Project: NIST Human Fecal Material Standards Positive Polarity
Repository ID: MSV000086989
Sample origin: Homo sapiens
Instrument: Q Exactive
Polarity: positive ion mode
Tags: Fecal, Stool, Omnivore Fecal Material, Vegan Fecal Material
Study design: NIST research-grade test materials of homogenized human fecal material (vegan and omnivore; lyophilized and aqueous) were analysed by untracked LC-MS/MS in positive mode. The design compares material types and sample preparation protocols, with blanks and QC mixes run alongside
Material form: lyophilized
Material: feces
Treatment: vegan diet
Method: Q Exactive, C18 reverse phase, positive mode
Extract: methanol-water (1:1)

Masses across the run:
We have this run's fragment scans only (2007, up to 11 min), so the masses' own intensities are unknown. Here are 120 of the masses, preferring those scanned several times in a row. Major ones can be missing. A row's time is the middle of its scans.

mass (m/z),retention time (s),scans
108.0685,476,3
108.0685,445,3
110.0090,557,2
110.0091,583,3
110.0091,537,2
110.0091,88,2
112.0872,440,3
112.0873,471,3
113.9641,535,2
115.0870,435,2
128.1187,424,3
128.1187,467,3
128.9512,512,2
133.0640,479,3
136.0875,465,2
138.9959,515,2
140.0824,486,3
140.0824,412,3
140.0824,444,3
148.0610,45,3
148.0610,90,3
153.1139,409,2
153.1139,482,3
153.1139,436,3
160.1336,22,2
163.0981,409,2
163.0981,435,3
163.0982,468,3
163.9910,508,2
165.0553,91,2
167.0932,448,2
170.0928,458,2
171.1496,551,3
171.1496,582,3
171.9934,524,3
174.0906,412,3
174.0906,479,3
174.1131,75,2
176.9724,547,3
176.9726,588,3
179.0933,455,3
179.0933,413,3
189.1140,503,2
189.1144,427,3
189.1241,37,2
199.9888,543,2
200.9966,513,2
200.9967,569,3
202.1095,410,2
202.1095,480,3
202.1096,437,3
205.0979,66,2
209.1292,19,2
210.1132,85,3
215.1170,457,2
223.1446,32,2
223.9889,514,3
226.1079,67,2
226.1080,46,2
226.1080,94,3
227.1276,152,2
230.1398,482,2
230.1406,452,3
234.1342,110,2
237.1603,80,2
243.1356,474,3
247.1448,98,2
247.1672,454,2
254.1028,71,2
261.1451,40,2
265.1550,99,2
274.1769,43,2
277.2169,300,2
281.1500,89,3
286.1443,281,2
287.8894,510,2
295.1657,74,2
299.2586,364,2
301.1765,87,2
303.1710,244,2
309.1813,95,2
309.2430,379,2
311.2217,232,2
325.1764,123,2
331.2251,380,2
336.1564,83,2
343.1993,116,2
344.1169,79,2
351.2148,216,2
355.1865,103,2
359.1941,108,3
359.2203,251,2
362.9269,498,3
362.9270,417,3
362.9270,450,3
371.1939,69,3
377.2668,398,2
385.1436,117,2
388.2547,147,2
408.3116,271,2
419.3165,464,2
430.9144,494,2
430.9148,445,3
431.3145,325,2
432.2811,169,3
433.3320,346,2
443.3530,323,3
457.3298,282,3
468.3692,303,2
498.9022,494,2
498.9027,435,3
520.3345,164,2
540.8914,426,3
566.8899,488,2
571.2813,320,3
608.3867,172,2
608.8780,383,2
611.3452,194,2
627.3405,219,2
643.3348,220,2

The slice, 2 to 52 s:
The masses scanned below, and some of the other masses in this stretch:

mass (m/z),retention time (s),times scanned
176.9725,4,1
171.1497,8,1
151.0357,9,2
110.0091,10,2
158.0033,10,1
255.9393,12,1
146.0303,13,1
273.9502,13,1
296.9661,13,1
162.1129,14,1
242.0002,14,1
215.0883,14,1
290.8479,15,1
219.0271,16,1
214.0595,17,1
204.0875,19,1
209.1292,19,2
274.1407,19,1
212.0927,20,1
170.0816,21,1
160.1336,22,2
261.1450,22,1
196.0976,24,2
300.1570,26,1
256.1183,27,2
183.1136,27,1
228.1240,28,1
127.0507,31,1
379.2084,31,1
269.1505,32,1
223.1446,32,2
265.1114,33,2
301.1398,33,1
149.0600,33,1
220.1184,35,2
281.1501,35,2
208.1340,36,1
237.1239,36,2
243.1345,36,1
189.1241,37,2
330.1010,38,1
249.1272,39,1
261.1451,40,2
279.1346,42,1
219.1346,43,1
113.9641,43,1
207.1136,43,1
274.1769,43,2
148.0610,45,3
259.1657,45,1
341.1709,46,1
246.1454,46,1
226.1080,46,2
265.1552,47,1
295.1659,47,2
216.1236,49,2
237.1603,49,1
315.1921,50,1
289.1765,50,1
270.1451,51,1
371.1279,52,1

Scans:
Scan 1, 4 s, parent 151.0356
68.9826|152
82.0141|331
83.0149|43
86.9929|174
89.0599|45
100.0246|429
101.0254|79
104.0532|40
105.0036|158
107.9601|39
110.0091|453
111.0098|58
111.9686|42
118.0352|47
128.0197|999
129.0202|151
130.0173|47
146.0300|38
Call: Likely magnesium adduct ion: MgC5H7N2O2+.

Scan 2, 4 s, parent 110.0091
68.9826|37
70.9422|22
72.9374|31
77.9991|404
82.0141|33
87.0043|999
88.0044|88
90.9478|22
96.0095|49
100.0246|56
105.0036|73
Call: Likely magnesium adduct ion: MgC3H4NO2+.

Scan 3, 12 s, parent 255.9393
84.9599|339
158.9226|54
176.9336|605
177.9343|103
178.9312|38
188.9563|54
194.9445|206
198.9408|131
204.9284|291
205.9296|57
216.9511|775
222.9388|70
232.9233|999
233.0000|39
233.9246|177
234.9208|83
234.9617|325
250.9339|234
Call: Reads as inorganic or metal-containing ion.

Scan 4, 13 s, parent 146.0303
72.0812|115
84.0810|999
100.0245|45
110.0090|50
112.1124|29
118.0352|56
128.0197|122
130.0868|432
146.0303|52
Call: Likely magnesium adduct ion: MgC3H8NO4+.

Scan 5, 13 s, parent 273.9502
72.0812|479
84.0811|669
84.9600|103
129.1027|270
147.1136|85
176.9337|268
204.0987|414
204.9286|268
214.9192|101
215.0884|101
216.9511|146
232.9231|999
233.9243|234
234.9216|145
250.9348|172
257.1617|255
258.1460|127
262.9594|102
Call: Reads as inorganic or metal-containing ion. This scan alone may not settle the call.

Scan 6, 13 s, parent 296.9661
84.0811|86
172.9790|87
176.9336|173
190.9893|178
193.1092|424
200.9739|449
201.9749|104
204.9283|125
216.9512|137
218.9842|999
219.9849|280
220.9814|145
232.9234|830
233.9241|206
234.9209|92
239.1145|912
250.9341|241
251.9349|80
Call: Reads as inorganic or metal-containing ion.

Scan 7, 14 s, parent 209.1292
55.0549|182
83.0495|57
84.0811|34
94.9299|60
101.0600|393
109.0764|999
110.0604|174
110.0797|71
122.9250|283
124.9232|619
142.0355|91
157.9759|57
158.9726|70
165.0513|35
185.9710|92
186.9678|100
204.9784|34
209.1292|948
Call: Tentative composition C11H17N2O2+.
Peak formulas, by exact mass: 209.1292: C11H17N2O2+ (precursor); 110.0604: C6H8NO+ (loss of C5H9NO); 109.0764: C6H9N2+; 101.0600: C5H9O2+; 83.0495: C5H7O+; 55.0549: C4H7+

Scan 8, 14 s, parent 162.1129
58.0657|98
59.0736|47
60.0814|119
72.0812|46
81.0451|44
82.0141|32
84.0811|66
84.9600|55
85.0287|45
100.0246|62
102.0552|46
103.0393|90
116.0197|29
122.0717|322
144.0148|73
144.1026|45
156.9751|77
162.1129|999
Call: Ion formula C7H16NO3+; adduct and structure open.

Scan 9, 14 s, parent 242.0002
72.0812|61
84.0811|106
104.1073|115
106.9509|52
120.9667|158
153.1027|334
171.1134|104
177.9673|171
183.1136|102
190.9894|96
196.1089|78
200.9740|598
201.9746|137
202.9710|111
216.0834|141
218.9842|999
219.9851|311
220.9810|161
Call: Reads as inorganic or metal-containing ion.

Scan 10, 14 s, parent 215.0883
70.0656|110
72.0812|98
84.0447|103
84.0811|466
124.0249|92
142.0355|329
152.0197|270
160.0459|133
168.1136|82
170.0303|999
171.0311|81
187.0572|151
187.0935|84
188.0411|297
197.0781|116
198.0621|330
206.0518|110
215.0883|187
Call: Mass differences fit NH3 to 198.0621, H2O to 197.0781, C2H4 to 187.0572, C2H7N to 170.0303.

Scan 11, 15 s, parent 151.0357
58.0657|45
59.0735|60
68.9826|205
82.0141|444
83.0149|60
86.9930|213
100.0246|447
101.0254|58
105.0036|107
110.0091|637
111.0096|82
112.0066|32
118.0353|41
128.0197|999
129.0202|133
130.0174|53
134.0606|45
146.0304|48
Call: Likely magnesium adduct ion: MgC5H7N2O2+.

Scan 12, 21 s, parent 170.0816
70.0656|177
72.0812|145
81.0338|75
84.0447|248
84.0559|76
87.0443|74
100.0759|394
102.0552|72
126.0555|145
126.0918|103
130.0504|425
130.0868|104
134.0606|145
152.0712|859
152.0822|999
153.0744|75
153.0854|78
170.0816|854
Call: Ion formula C8H12NO3+; adduct and structure open.
Peak formulas, by exact mass: 170.0816: C8H12NO3+ (precursor); 152.0712: C8H10NO2+ (loss of H2O); 134.0606: C8H8NO+ (loss of 2 H2O); 130.0504: C5H8NO3+ (loss of C3H4); 126.0918: C7H12NO+ (loss of CO2); 126.0555: C6H8NO2+ (loss of C2H4O); 102.0552: C4H8NO2+ (loss of C4H4O); 100.0759: C5H10NO+ (loss of C3H2O2); 87.0443: C4H7O2+ (loss of C4H5NO); 84.0447: C4H6NO+ (loss of C4H6O2); 81.0338: C5H5O+ (loss of C3H7NO2); 72.0812: C4H10N+ (loss of C4H2O3); 70.0656: C4H8N+

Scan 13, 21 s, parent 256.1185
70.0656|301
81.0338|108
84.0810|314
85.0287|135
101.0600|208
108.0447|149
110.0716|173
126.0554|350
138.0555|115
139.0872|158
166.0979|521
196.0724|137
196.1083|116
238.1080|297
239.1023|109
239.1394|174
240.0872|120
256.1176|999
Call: Ion formula C12H18NO5+; adduct and structure open. This ion alone may not settle the call.
Peak formulas, by exact mass: 256.1176: C12H18NO5+ (precursor); 240.0872: C11H14NO5+ (loss of CH4); 238.1080: C12H16NO4+ (loss of H2O); 138.0555: C7H8NO2+; 126.0554: C6H8NO2+; 108.0447: C6H6NO+; 101.0600: C5H9O2+; 85.0287: C4H5O2+; 84.0810: C5H10N+; 81.0338: C5H5O+; 70.0656: C4H8N+

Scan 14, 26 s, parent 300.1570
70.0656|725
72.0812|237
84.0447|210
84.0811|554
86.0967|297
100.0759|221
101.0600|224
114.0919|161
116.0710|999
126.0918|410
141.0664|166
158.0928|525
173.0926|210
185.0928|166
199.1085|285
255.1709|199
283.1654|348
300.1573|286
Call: C13H22N3O5+; most likely C13H21N3O5 as [M+H]+. No structure assigned. This scan alone may not settle the call.
Peak formulas, by exact mass: 300.1573: C13H22N3O5+ (precursor); 199.1085: C9H15N2O3+; 185.0928: C8H13N2O3+; 173.0926: C7H13N2O3+; 158.0928: C6H12N3O2+; 141.0664: C6H9N2O2+; 126.0918: C7H12NO+; 116.0710: C5H10NO2+; 114.0919: C6H12NO+; 101.0600: C5H9O2+; 100.0759: C5H10NO+; 86.0967: C5H12N+; 84.0811: C5H10N+; 84.0447: C4H6NO+; 72.0812: C4H10N+; 70.0656: C4H8N+

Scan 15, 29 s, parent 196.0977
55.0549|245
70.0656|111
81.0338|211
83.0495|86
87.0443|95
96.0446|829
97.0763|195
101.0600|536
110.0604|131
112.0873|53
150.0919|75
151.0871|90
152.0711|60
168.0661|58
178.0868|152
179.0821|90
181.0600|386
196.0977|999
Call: C10H14NO3+; most likely C10H13NO3 as [M+H]+. No structure assigned.
Peak formulas, by exact mass: 196.0977: C10H14NO3+ (precursor); 178.0868: C10H12NO2+ (loss of H2O); 168.0661: C8H10NO3+ (loss of C2H4); 152.0711: C8H10NO2+ (loss of C2H4O); 150.0919: C9H12NO+ (loss of CH2O2); 110.0604: C6H8NO+ (loss of C4H6O2); 101.0600: C5H9O2+ (loss of C5H5NO); 96.0446: C5H6NO+; 87.0443: C4H7O2+; 83.0495: C5H7O+; 81.0338: C5H5O+; 70.0656: C4H8N+; 55.0549: C4H7+

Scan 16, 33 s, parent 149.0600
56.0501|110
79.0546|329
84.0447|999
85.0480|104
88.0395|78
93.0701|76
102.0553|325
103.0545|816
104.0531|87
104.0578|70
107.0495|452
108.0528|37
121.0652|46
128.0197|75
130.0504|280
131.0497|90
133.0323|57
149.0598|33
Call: C9H9O2+; most likely C9H8O2 as [M+H]+. No structure assigned. Some main peaks are unassigned, so the spectrum may be mixed.

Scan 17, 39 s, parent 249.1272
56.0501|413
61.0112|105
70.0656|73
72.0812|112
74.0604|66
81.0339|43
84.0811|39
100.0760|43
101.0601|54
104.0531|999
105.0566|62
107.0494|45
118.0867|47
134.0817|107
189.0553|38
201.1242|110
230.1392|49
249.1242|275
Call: [M+H]+ of C10H20N2O3S. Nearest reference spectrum met-val, CSCCC(N)C(=O)NC(C(=O)O)C(C)C; the fit is partial, so an isomer is as likely.
Peak formulas, by exact mass: 201.1242: C9H17N2O3+ (loss of CH4S); 118.0867: C5H12NO2+; 104.0531: C4H10NS+; 84.0811: C5H10N+; 74.0604: C3H8NO+; 72.0812: C4H10N+; 70.0656: C4H8N+; 61.0112: C2H5S+; 56.0501: C3H6N+

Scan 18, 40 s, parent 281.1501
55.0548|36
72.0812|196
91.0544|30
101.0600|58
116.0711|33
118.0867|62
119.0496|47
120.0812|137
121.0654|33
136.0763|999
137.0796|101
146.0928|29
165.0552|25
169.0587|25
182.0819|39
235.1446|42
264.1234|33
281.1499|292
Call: [M+H]+ of C14H20N2O4. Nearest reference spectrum Tyrosyl-Valine, CC(C)C(NC(=O)C(N)Cc1ccc(O)cc1)C(=O)O; the fit is partial, so an isomer is as likely. Compound class: Organic acids and derivatives > Carboxylic acids and derivatives.
Peak formulas, by exact mass: 281.1499: C14H21N2O4+ (precursor); 264.1234: C14H18NO4+ (loss of NH3); 235.1446: C13H19N2O2+ (loss of CH2O2); 182.0819: C9H12NO3+ (loss of C5H9NO); 165.0552: C9H9O3+; 136.0763: C8H10NO+; 121.0654: C8H9O+; 119.0496: C8H7O+; 118.0867: C5H12NO2+; 116.0711: C5H10NO2+; 91.0544: C7H7+; 72.0812: C4H10N+

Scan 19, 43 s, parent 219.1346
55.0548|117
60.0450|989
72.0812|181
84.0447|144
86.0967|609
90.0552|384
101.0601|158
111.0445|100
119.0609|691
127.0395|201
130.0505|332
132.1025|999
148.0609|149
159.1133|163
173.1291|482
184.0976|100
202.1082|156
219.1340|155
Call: C9H19N2O4+; most likely C9H18N2O4 as [M+H]+. No structure assigned. Likely class: Carboxylic acids and derivatives.
Peak formulas, by exact mass: 219.1340: C9H19N2O4+ (precursor); 202.1082: C9H16NO4+ (loss of NH3); 184.0976: C9H14NO3+ (loss of H2O + NH3); 173.1291: C8H17N2O2+ (loss of CH2O2); 159.1133: C7H15N2O2+ (loss of C2H4O2); 148.0609: C5H10NO4+ (loss of C4H9N); 132.1025: C6H14NO2+ (loss of C3H5NO2); 130.0505: C5H8NO3+ (loss of C4H11NO); 127.0395: C6H7O3+; 119.0609: C7H7N2+; 111.0445: C6H7O2+; 101.0601: C5H9O2+; 90.0552: C3H8NO2+; 86.0967: C5H12N+; 84.0447: C4H6NO+; 72.0812: C4H10N+; 60.0450: C2H6NO+; 55.0548: C4H7+
Candidates for C9H18N2O4 [M+H]+, with the chance of each: Ser-Ile, CCC(C)C(NC(=O)C(N)CO)C(=O)O (0.05); Serylleucine, CC(C)CC(NC(=O)C(N)CO)C(=O)O (0.05); none of these (0.90)

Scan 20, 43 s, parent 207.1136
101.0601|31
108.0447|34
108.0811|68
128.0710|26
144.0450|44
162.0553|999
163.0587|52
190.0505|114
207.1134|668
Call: Ion formula C11H15N2O2+; adduct and structure open.
Peak formulas, by exact mass: 207.1134: C11H15N2O2+ (precursor); 162.0553: C9H8NO2+ (loss of C2H7N); 144.0450: C9H6NO+; 108.0811: C7H10N+ (loss of C4H5NO2)

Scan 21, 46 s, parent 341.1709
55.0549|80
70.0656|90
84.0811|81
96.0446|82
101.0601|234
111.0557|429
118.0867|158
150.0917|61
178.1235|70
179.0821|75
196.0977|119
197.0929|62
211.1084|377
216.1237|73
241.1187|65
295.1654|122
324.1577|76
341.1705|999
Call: Ion C16H25N2O6+; neutral C16H24N2O6, RDBE 6; structure open.
Peak formulas, by exact mass: 341.1705: C16H25N2O6+ (precursor); 295.1654: C15H23N2O4+ (loss of CH2O2); 241.1187: C11H17N2O4+; 216.1237: C10H18NO4+; 211.1084: C10H15N2O3+; 197.0929: C9H13N2O3+; 196.0977: C10H14NO3+; 179.0821: C9H11N2O2+; 178.1235: C11H16NO+; 150.0917: C9H12NO+; 118.0867: C5H12NO2+; 111.0557: C5H7N2O+; 101.0601: C5H9O2+; 96.0446: C5H6NO+; 84.0811: C5H10N+; 70.0656: C4H8N+; 55.0549: C4H7+

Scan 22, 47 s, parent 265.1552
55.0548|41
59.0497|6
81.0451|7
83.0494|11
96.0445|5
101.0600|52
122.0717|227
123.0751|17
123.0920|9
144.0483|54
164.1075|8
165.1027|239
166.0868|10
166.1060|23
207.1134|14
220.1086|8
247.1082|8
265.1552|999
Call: Ion formula C14H21N2O3+; adduct and structure open.
Peak formulas, by exact mass: 265.1552: C14H21N2O3+ (precursor); 207.1134: C11H15N2O2+ (loss of C3H6O); 166.0868: C9H12NO2+ (loss of C5H9NO); 165.1027: C9H13N2O+; 101.0600: C5H9O2+; 83.0494: C5H7O+; 55.0548: C4H7+

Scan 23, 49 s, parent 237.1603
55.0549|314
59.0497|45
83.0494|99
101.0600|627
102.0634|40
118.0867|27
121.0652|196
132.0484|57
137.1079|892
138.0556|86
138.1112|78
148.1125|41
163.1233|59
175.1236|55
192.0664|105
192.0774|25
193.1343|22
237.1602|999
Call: Ion formula C13H21N2O2+; adduct and structure open.
Peak formulas, by exact mass: 237.1602: C13H21N2O2+ (precursor); 175.1236: C11H15N2+ (loss of C2H6O2); 163.1233: C10H15N2+ (loss of C3H6O2); 148.1125: C10H14N+ (loss of C3H7NO2); 138.0556: C7H8NO2+ (loss of C6H13N); 137.1079: C8H13N2+; 121.0652: C8H9O+; 101.0600: C5H9O2+; 83.0494: C5H7O+; 59.0497: C3H7O+; 55.0549: C4H7+

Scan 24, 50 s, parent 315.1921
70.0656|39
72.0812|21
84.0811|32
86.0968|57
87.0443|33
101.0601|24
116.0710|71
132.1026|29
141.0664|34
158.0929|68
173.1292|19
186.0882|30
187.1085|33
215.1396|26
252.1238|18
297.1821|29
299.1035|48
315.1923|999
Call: Ion formula C15H27N2O5+; adduct and structure open. This ion alone may not settle the call.
Peak formulas, by exact mass: 315.1923: C15H27N2O5+ (precursor); 297.1821: C15H25N2O4+ (loss of H2O); 252.1238: C13H18NO4+; 215.1396: C10H19N2O3+; 187.1085: C8H15N2O3+; 173.1292: C8H17N2O2+; 141.0664: C6H9N2O2+; 132.1026: C6H14NO2+; 116.0710: C5H10NO2+; 101.0601: C5H9O2+; 87.0443: C4H7O2+; 86.0968: C5H12N+; 84.0811: C5H10N+; 72.0812: C4H10N+; 70.0656: C4H8N+

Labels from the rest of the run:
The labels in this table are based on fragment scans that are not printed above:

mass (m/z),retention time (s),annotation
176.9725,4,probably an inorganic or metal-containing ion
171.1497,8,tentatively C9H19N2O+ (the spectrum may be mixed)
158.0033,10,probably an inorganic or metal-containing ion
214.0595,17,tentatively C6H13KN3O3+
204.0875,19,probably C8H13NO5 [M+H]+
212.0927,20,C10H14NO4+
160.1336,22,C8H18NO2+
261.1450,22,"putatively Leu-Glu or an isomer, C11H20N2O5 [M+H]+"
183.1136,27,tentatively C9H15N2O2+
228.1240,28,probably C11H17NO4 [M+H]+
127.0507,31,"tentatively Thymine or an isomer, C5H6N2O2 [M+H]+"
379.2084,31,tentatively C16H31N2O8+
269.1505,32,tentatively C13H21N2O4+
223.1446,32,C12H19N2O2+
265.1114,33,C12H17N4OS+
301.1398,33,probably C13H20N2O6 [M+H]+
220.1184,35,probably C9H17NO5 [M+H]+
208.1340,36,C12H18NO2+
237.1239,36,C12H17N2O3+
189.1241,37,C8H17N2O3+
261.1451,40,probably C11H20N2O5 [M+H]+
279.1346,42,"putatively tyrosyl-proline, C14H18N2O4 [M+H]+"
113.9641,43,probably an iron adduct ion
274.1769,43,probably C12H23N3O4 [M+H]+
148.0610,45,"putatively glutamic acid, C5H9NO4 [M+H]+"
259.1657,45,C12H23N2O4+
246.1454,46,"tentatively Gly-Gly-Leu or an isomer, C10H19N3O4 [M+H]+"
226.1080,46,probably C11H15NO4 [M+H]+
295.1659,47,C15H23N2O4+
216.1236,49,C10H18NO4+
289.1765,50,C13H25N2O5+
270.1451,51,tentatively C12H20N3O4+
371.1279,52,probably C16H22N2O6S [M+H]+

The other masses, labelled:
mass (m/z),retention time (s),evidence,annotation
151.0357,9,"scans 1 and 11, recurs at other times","probably a magnesium adduct ion (perhaps background, or a peak's tail)"
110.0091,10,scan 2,probably a magnesium adduct ion
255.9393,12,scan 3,probably an inorganic or metal-containing ion
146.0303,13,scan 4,probably a magnesium adduct ion
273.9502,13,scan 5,probably an inorganic or metal-containing ion
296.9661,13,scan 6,probably an inorganic or metal-containing ion
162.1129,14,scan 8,probably C7H16NO3+
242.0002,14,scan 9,probably an inorganic or metal-containing ion
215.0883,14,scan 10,unassigned
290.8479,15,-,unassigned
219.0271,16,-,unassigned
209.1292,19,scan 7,tentatively C11H17N2O2+
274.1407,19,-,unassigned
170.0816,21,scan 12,C8H12NO3+
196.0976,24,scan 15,probably C10H13NO3 [M+H]+
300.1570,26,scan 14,probably C13H21N3O5 [M+H]+
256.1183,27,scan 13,probably C12H18NO5+
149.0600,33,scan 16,probably C9H8O2 [M+H]+ (the spectrum may be mixed)
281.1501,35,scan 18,"tentatively Tyrosyl-Valine or an isomer, C14H20N2O4 [M+H]+"
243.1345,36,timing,probably [M+H-H2O]+ of the molecule that gives 261.1451 (C11H20N2O5)
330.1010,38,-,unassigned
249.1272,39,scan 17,"tentatively met-val or an isomer, C10H20N2O3S [M+H]+"
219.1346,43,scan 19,probably C9H18N2O4 [M+H]+
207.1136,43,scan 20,C11H15N2O2+
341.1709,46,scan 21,C16H25N2O6+
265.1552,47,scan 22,C14H21N2O3+
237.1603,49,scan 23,C13H21N2O2+
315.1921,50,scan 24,probably C15H27N2O5+

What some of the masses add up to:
- At 40 s, 2 masses probably come from one molecule, C11H20N2O5: 261.1451 [M+H]+ and 243.1345 [M+H-H2O]+.